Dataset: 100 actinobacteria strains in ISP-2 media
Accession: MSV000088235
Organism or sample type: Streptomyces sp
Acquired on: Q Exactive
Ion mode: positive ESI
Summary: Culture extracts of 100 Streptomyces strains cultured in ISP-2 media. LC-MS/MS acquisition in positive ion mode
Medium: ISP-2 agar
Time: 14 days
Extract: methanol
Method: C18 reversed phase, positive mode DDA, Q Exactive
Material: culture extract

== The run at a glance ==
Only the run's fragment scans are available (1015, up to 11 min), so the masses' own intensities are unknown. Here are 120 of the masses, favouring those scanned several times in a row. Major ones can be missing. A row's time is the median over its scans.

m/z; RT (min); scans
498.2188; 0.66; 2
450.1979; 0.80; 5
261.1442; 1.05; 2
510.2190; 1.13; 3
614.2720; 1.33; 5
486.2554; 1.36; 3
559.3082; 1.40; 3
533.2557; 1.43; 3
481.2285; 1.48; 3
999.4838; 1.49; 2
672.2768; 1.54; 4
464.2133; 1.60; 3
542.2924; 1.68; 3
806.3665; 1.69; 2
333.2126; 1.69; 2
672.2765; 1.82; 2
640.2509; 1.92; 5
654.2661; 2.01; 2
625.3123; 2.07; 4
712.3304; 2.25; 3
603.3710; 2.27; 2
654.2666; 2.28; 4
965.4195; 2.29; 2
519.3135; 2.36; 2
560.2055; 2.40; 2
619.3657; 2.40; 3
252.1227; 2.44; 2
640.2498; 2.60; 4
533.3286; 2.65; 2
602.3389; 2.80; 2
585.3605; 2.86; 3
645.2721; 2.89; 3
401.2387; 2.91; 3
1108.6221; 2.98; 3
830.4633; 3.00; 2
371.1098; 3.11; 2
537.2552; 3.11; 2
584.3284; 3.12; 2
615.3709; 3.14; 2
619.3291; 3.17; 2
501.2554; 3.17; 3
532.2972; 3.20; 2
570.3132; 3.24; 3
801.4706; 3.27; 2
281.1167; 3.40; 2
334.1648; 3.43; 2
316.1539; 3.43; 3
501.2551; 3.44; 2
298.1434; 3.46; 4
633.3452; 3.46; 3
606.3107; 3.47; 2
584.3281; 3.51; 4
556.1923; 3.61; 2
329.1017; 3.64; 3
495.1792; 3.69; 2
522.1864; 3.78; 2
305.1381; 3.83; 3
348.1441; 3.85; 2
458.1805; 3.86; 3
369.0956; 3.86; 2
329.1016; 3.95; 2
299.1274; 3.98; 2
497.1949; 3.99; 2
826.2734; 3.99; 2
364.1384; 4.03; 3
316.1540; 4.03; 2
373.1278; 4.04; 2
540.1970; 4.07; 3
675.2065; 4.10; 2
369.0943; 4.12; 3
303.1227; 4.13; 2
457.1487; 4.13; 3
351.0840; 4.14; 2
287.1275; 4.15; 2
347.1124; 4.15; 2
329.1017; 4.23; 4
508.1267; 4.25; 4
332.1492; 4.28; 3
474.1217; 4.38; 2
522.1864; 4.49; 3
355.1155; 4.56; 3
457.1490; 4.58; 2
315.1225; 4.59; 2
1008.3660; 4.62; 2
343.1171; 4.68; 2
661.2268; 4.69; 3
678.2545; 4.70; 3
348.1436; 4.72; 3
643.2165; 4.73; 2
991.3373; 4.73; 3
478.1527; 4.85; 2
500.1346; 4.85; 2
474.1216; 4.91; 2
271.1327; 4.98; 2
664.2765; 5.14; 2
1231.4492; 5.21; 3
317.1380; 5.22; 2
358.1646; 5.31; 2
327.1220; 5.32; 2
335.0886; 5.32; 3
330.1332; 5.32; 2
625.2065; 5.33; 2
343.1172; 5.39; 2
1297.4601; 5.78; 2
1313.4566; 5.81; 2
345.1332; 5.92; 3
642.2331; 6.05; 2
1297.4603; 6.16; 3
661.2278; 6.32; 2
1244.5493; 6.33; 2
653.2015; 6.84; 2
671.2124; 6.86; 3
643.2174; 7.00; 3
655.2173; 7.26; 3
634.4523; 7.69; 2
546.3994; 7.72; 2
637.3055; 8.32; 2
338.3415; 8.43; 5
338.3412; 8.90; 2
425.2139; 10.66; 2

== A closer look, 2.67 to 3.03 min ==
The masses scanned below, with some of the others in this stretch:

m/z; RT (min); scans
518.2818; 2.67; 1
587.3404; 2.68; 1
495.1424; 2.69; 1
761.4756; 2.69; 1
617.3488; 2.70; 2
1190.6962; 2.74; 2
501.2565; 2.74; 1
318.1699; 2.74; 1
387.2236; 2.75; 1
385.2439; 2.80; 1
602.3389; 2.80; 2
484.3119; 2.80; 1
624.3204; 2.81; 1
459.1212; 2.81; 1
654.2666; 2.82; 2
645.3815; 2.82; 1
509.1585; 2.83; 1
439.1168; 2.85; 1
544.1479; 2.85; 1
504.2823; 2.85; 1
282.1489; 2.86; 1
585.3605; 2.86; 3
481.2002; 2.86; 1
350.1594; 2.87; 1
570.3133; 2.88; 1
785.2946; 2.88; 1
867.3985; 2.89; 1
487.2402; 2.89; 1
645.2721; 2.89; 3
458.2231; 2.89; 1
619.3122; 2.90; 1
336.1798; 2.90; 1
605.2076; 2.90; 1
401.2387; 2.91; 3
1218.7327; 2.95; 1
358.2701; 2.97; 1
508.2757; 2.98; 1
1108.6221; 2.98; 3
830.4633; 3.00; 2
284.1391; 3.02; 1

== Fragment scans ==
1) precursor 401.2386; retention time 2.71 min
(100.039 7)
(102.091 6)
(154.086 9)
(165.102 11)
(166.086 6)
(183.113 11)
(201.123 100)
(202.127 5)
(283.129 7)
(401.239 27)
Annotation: Formula C18H32N4O6, ion [M+H]+. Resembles Bisucaberin (O=C1CCC(=O)N(O)CCCCCNC(=O)CCC(=O)N(O)CCCCCN1) but not peak for peak; possibly an isomer.
Fragment ions: 401.239: C18H33N4O6+ (precursor); 283.129: C13H19N2O5+; 201.123: C9H17N2O3+; 183.113: C9H15N2O2+; 166.086: C9H12NO2+; 165.102: C9H13N2O+; 154.086: C8H12NO2+; 100.039: C4H6NO2+

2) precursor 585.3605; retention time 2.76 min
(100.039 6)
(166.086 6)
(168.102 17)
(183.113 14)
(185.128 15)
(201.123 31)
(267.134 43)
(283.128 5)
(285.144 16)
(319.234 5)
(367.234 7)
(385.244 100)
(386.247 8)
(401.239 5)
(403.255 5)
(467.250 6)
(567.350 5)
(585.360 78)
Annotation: [M+H]+ of dehydroxynocardamine (C27H48N6O8); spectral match. C1(=O)CCC(=O)NCCCCCNC(=O)CCC(=O)NCCCCCN(O)C(=O)CCC(=O)NCCCCCN1O. Belongs to Macrolactams.
Fragment ions: 585.360: C27H49N6O8+ (precursor); 467.250: C22H35N4O7+; 403.255: C18H35N4O6+; 401.239: C18H33N4O6+; 385.244: C18H33N4O5+; 319.234: C14H31N4O4+; 285.144: C13H21N2O5+; 283.128: C13H19N2O5+; 267.134: C13H19N2O4+; 201.123: C9H17N2O3+; 185.128: C9H17N2O2+; 183.113: C9H15N2O2+; 168.102: C9H14NO2+; 166.086: C9H12NO2+; 100.039: C4H6NO2+

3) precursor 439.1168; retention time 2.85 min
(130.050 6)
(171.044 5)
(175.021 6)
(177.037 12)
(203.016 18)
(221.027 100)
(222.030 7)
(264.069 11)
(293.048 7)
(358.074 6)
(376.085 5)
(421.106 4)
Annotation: Candidate ion formulas, none certain: C19H23N2O8S+, score 0.83. If right, neutral C19H22N2O8S, [M+H]+. If C19H23N2O8S+: peaks explained: 421.106 C19H21N2O7S+, 376.085 C18H18NO6S+, 358.074 C18H16NO5S+, 293.048 C14H13O5S+, 264.069 C13H14NO3S+, 221.027 C11H9O3S+, 203.016 C11H7O2S+, 177.037 C10H9OS+, 175.021 C10H7OS+, 130.050 C5H8NO3+.

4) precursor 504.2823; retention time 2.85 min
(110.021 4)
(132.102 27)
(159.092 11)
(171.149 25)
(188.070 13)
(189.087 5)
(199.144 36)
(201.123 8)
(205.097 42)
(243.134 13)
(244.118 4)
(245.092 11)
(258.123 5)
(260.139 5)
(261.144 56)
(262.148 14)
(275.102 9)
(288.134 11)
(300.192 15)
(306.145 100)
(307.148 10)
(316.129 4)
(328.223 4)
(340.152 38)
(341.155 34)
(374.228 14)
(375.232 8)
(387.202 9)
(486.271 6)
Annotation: Best ion formula, uncertain: C25H38N5O6+. Estimated probability 0.67.
Fragment ions: 486.271: C25H36N5O5+; 387.202: C20H27N4O4+; 374.228: C17H32N3O6+; 340.152: C18H20N4O3+•; 328.223: C16H30N3O4+; 316.129: C16H18N3O4+; 306.145: C15H20N3O4+; 300.192: C14H26N3O4+; 288.134: C15H18N3O3+; 275.102: C14H15N2O4+; 261.144: C11H21N2O5+; 260.139: C14H18N3O2+; 258.123: C14H16N3O2+; 245.092: C13H13N2O3+; 244.118: C11H18NO5+; 243.134: C11H19N2O4+; 205.097: C11H13N2O2+; 201.123: C9H17N2O3+; 199.144: C10H19N2O2+; 189.087: C7H13N2O4+; 188.070: C11H10NO2+; 171.149: C9H19N2O+; 159.092: C10H11N2+; 132.102: C6H14NO2+

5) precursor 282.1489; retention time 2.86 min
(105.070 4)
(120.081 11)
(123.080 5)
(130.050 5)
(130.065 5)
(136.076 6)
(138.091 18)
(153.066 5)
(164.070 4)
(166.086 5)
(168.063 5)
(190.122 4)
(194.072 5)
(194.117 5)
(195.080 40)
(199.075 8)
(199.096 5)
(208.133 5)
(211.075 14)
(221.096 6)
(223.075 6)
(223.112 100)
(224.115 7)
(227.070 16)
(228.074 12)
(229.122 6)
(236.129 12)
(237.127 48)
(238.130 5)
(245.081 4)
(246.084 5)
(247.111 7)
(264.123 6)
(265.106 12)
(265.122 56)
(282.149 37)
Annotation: Composition C18H20NO2+; not identified further. Estimated probability 0.99.
Fragment ions: 282.149: C18H20NO2+ (precursor); 265.122: C18H17O2+; 247.111: C18H15O+; 237.127: C17H17O+; 229.122: C15H17O2+; 223.112: C16H15O+; 223.075: C15H11O2+; 221.096: C16H13O+; 211.075: C14H11O2+; 199.075: C13H11O2+; 195.080: C14H11O+; 194.117: C11H16NO2+; 190.122: C12H16NO+; 166.086: C9H12NO2+; 164.070: C9H10NO2+; 138.091: C8H12NO+; 136.076: C8H10NO+; 130.065: C9H8N+; 123.080: C8H11O+; 120.081: C8H10N+; 105.070: C8H9+

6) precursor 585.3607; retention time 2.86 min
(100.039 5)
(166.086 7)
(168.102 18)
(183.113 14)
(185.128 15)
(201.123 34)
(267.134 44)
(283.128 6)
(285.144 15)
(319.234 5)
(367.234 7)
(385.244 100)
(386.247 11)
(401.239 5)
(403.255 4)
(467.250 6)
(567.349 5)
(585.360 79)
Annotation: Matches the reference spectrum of dehydroxynocardamine. Formula C27H48N6O8, ion [M+H]+, structure O=C1CCC(=O)N(O)CCCCCNC(=O)CCC(=O)N(O)CCCCCNC(=O)CCC(=O)NCCCCCN1. Class: Macrolactams.
Fragment ions: 585.360: C27H49N6O8+ (precursor); 467.250: C22H35N4O7+; 403.255: C18H35N4O6+; 401.239: C18H33N4O6+; 385.244: C18H33N4O5+; 319.234: C14H31N4O4+; 285.144: C13H21N2O5+; 283.128: C13H19N2O5+; 267.134: C13H19N2O4+; 201.123: C9H17N2O3+; 185.128: C9H17N2O2+; 183.113: C9H15N2O2+; 168.102: C9H14NO2+; 166.086: C9H12NO2+; 100.039: C4H6NO2+

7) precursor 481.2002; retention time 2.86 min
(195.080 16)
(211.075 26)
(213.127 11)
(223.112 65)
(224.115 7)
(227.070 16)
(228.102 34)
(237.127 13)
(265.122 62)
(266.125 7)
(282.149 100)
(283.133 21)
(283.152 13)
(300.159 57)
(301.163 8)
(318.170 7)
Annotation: Candidate ion formulas, none certain: C23H33N2O7S+, score 0.43.

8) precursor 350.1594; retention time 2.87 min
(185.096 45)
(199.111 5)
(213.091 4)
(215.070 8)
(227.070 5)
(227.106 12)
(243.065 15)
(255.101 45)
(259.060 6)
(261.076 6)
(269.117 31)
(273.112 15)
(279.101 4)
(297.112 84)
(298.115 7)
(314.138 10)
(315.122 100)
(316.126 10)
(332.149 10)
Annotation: Composition C18H24NO6+; not identified further. Estimated probability 0.98.
Fragment ions: 332.149: C18H22NO5+; 315.122: C18H19O5+; 314.138: C18H20NO4+; 297.112: C18H17O4+; 279.101: C18H15O3+; 273.112: C16H17O4+; 269.117: C17H17O3+; 261.076: C14H13O5+; 255.101: C16H15O3+; 227.106: C15H15O2+; 215.070: C13H11O3+; 213.091: C14H13O2+; 199.111: C14H15O+; 185.096: C13H13O+

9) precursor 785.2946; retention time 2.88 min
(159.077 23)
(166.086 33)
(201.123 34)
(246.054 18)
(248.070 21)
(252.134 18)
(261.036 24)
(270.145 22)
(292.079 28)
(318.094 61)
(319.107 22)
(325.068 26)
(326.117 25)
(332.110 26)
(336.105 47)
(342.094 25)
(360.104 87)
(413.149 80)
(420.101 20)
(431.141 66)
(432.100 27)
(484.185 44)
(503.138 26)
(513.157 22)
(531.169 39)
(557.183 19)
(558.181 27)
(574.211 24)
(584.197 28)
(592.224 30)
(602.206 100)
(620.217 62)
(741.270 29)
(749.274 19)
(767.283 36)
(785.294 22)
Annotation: Losses from the precursor: H2O to 767.283, 2 H2O to 749.274. Small ions: 159.077 C6H11N2O3+.

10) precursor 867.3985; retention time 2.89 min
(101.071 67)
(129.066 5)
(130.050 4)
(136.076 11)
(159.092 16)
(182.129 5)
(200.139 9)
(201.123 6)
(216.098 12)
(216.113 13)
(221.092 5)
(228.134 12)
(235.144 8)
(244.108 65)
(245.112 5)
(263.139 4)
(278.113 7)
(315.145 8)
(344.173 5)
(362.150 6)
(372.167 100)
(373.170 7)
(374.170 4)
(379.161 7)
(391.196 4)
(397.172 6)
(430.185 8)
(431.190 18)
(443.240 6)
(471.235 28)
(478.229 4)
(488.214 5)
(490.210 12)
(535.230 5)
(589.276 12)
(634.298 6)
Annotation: Small ions: 159.092 C10H11N2+, 136.076 C8H10NO+, 101.071 C4H9N2O+.

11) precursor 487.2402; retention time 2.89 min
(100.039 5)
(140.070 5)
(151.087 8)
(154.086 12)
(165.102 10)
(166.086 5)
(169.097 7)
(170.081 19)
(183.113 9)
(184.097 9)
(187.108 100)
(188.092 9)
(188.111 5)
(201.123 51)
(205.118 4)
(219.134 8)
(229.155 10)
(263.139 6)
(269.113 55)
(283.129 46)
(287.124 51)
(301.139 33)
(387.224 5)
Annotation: Small ions: 170.081 C8H12NO3+, 169.097 C8H13N2O2+, 165.102 C9H13N2O+, 154.086 C8H12NO2+, 151.087 C8H11N2O+, 140.070 C7H10NO2+.

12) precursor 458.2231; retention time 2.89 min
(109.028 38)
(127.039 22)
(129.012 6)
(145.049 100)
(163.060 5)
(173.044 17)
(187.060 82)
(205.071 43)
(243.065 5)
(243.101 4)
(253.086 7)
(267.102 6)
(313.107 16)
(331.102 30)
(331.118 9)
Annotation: Likely formula C18H32O12 ([M+NH4]+, ion C18H36NO12+). Estimated probability 0.81.
Fragment ions: 243.101: C15H15O3+; 243.065: C14H11O4+; 205.071: C8H13O6+; 187.060: C8H11O5+; 173.044: C7H9O5+; 163.060: C6H11O5+; 145.049: C6H9O4+; 127.039: C6H7O3+; 109.028: C6H5O2+

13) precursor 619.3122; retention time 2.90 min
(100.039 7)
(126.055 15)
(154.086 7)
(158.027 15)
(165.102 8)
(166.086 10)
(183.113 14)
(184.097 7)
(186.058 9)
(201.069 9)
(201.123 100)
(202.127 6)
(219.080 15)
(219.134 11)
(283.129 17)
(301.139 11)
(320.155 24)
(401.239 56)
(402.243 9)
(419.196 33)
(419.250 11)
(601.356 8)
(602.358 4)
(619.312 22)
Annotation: Tentatively Desferrioxamine Te1, O=C1CCC(=O)N(O)CCCCCNC(=O)CCC(=O)N(O)CCSCCNC(=O)CCC(=O)N(O)CCCCCN1 (C26H46N6O9S, [M+H]+). Estimated probability 0.52. Likely class: Macrolactams.
Fragment ions: 619.312: C26H47N6O9S+ (precursor); 419.250: C18H35N4O7+; 419.196: C17H31N4O6S+; 401.239: C18H33N4O6+; 320.155: C15H22N5OS+; 219.134: C9H19N2O4+; 201.123: C9H17N2O3+; 186.058: C8H12NO2S+; 184.097: C9H14NO3+; 183.113: C9H15N2O2+; 166.086: C9H12NO2+; 165.102: C9H13N2O+; 158.027: C6H8NO2S+; 154.086: C8H12NO2+; 126.055: C6H8NO2+; 100.039: C4H6NO2+
Structure candidates for C26H46N6O9S [M+H]+, most likely first: 52% Desferrioxamine Te1, O=C1CCC(=O)N(O)CCCCCNC(=O)CCC(=O)N(O)CCSCCNC(=O)CCC(=O)N(O)CCCCCN1; 48% none of these

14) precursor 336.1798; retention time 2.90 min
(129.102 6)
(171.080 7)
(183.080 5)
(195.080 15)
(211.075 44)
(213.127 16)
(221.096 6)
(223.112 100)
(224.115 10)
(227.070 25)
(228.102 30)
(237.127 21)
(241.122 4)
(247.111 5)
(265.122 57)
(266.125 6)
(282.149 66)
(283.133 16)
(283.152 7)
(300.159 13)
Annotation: Best ion formula, uncertain: C18H26NO5+. Estimated probability 0.81.
Fragment ions: 300.159: C18H22NO3+; 283.133: C18H19O3+; 282.149: C18H20NO2+; 265.122: C18H17O2+; 247.111: C18H15O+; 241.122: C16H17O2+; 237.127: C17H17O+; 223.112: C16H15O+; 221.096: C16H13O+; 213.127: C15H17O+; 183.080: C13H11O+; 171.080: C12H11O+

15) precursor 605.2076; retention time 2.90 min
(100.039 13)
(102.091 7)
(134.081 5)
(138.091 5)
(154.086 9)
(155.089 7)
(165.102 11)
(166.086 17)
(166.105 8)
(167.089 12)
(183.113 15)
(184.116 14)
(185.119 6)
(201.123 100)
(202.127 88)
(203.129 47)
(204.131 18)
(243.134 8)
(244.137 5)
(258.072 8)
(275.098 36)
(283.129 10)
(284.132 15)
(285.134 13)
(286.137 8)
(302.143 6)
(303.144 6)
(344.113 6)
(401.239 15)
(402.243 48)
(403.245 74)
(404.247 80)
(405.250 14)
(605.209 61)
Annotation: Small ions: 165.102 C9H13N2O+, 154.086 C8H12NO2+, 134.081 C5H12NO3+, 102.091 C5H12NO+, 100.039 C4H6NO2+.

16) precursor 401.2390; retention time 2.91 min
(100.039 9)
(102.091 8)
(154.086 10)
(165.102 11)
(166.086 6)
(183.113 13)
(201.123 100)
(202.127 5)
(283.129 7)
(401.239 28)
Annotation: Putatively Bisucaberin (C18H32N4O6, [M+H]+): O=C1CCC(=O)N(O)CCCCCNC(=O)CCC(=O)N(O)CCCCCN1. Class: Macrolactams.
Fragment ions: 401.239: C18H33N4O6+ (precursor); 283.129: C13H19N2O5+; 201.123: C9H17N2O3+; 183.113: C9H15N2O2+; 166.086: C9H12NO2+; 165.102: C9H13N2O+; 154.086: C8H12NO2+; 100.039: C4H6NO2+

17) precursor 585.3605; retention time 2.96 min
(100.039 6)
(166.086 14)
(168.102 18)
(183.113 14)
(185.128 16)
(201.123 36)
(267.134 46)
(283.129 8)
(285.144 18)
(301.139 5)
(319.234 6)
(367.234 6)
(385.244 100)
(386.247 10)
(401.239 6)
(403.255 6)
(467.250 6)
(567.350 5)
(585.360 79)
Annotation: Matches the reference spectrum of dehydroxynocardamine. Formula C27H48N6O8, ion [M+H]+, structure O=C1CCC(=O)NCCCCCN(O)C(=O)CCC(=O)NCCCCCN(O)C(=O)CCC(=O)NCCCCCN1.
Fragment ions: 585.360: C27H49N6O8+ (precursor); 467.250: C22H35N4O7+; 403.255: C18H35N4O6+; 401.239: C18H33N4O6+; 385.244: C18H33N4O5+; 319.234: C14H31N4O4+; 301.139: C13H21N2O6+; 285.144: C13H21N2O5+; 283.129: C13H19N2O5+; 267.134: C13H19N2O4+; 201.123: C9H17N2O3+; 185.128: C9H17N2O2+; 183.113: C9H15N2O2+; 168.102: C9H14NO2+; 166.086: C9H12NO2+; 100.039: C4H6NO2+

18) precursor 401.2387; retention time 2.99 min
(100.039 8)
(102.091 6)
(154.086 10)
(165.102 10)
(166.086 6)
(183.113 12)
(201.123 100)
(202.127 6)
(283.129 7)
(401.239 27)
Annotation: Level 3: C18H32N4O6 | [M+H]+ | Bisucaberin or isomer | O=C1CCC(=O)N(O)CCCCCNC(=O)CCC(=O)N(O)CCCCCN1.
Fragment ions: 401.239: C18H33N4O6+ (precursor); 283.129: C13H19N2O5+; 201.123: C9H17N2O3+; 183.113: C9H15N2O2+; 166.086: C9H12NO2+; 165.102: C9H13N2O+; 154.086: C8H12NO2+; 100.039: C4H6NO2+

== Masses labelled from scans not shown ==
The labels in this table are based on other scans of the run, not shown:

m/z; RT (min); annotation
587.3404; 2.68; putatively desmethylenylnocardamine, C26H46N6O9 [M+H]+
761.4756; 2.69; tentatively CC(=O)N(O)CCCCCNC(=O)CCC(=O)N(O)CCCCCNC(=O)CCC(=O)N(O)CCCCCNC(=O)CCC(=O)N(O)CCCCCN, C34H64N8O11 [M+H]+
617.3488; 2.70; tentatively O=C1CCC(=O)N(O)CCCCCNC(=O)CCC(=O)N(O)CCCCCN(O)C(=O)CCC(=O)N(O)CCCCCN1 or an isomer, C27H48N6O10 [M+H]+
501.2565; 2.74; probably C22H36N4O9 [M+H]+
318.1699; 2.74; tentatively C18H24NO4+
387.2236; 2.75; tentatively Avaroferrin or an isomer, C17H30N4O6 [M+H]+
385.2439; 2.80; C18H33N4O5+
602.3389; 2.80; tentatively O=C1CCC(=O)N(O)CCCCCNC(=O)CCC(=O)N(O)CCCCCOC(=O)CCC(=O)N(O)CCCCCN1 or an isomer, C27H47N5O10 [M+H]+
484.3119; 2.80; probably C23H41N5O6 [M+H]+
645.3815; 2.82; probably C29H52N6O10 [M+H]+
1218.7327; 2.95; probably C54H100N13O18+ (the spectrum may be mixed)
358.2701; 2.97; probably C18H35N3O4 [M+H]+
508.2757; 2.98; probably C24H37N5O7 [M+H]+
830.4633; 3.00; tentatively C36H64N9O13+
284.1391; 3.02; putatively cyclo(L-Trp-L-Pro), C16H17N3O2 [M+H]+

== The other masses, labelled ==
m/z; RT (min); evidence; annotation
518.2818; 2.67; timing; probably [M+NH4]+ of the molecule that gives 501.2565 (C22H36N4O9)
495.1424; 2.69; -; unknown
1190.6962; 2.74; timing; probably [2M+NH4]+ of the molecule that gives 587.3404 (putatively desmethylenylnocardamine)
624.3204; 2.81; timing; probably [M+Na]+ of the molecule that gives 602.3389 (C27H47N5O10)
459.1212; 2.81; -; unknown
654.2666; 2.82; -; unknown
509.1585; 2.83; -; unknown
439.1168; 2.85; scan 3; unknown
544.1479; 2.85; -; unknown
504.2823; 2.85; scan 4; tentatively C25H38N5O6+
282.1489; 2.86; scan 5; C18H20NO2+
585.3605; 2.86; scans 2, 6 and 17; putatively dehydroxynocardamine, C27H48N6O8 [M+H]+
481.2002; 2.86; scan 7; unknown
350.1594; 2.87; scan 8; C18H24NO6+
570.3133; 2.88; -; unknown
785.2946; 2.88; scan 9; unknown
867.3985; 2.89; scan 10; unknown
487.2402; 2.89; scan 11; unknown
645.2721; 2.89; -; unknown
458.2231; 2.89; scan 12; probably C18H32O12 [M+NH4]+
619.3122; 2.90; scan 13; tentatively Desferrioxamine Te1, C26H46N6O9S [M+H]+
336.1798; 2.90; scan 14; tentatively C18H26NO5+
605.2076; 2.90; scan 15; unknown
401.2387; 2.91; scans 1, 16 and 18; putatively Bisucaberin, C18H32N4O6 [M+H]+
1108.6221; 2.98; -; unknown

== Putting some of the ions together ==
- At 2.68 min, 2 masses probably come from one molecule, putatively desmethylenylnocardamine (C26H46N6O9): 587.3404 [M+H]+ and 1190.6962 [2M+NH4]+.
- At 2.74 min, 2 masses probably come from one molecule, C22H36N4O9: 501.2565 [M+H]+ and 518.2818 [M+NH4]+.
- At 2.80 min, 2 masses probably come from one molecule, tentatively O=C1CCC(=O)N(O)CCCCCNC(=O)CCC(=O)N(O)CCCCCOC(=O)CCC(=O)N(O)CCCCCN1 or an isomer (C27H47N5O10): 602.3389 [M+H]+ and 624.3204 [M+Na]+.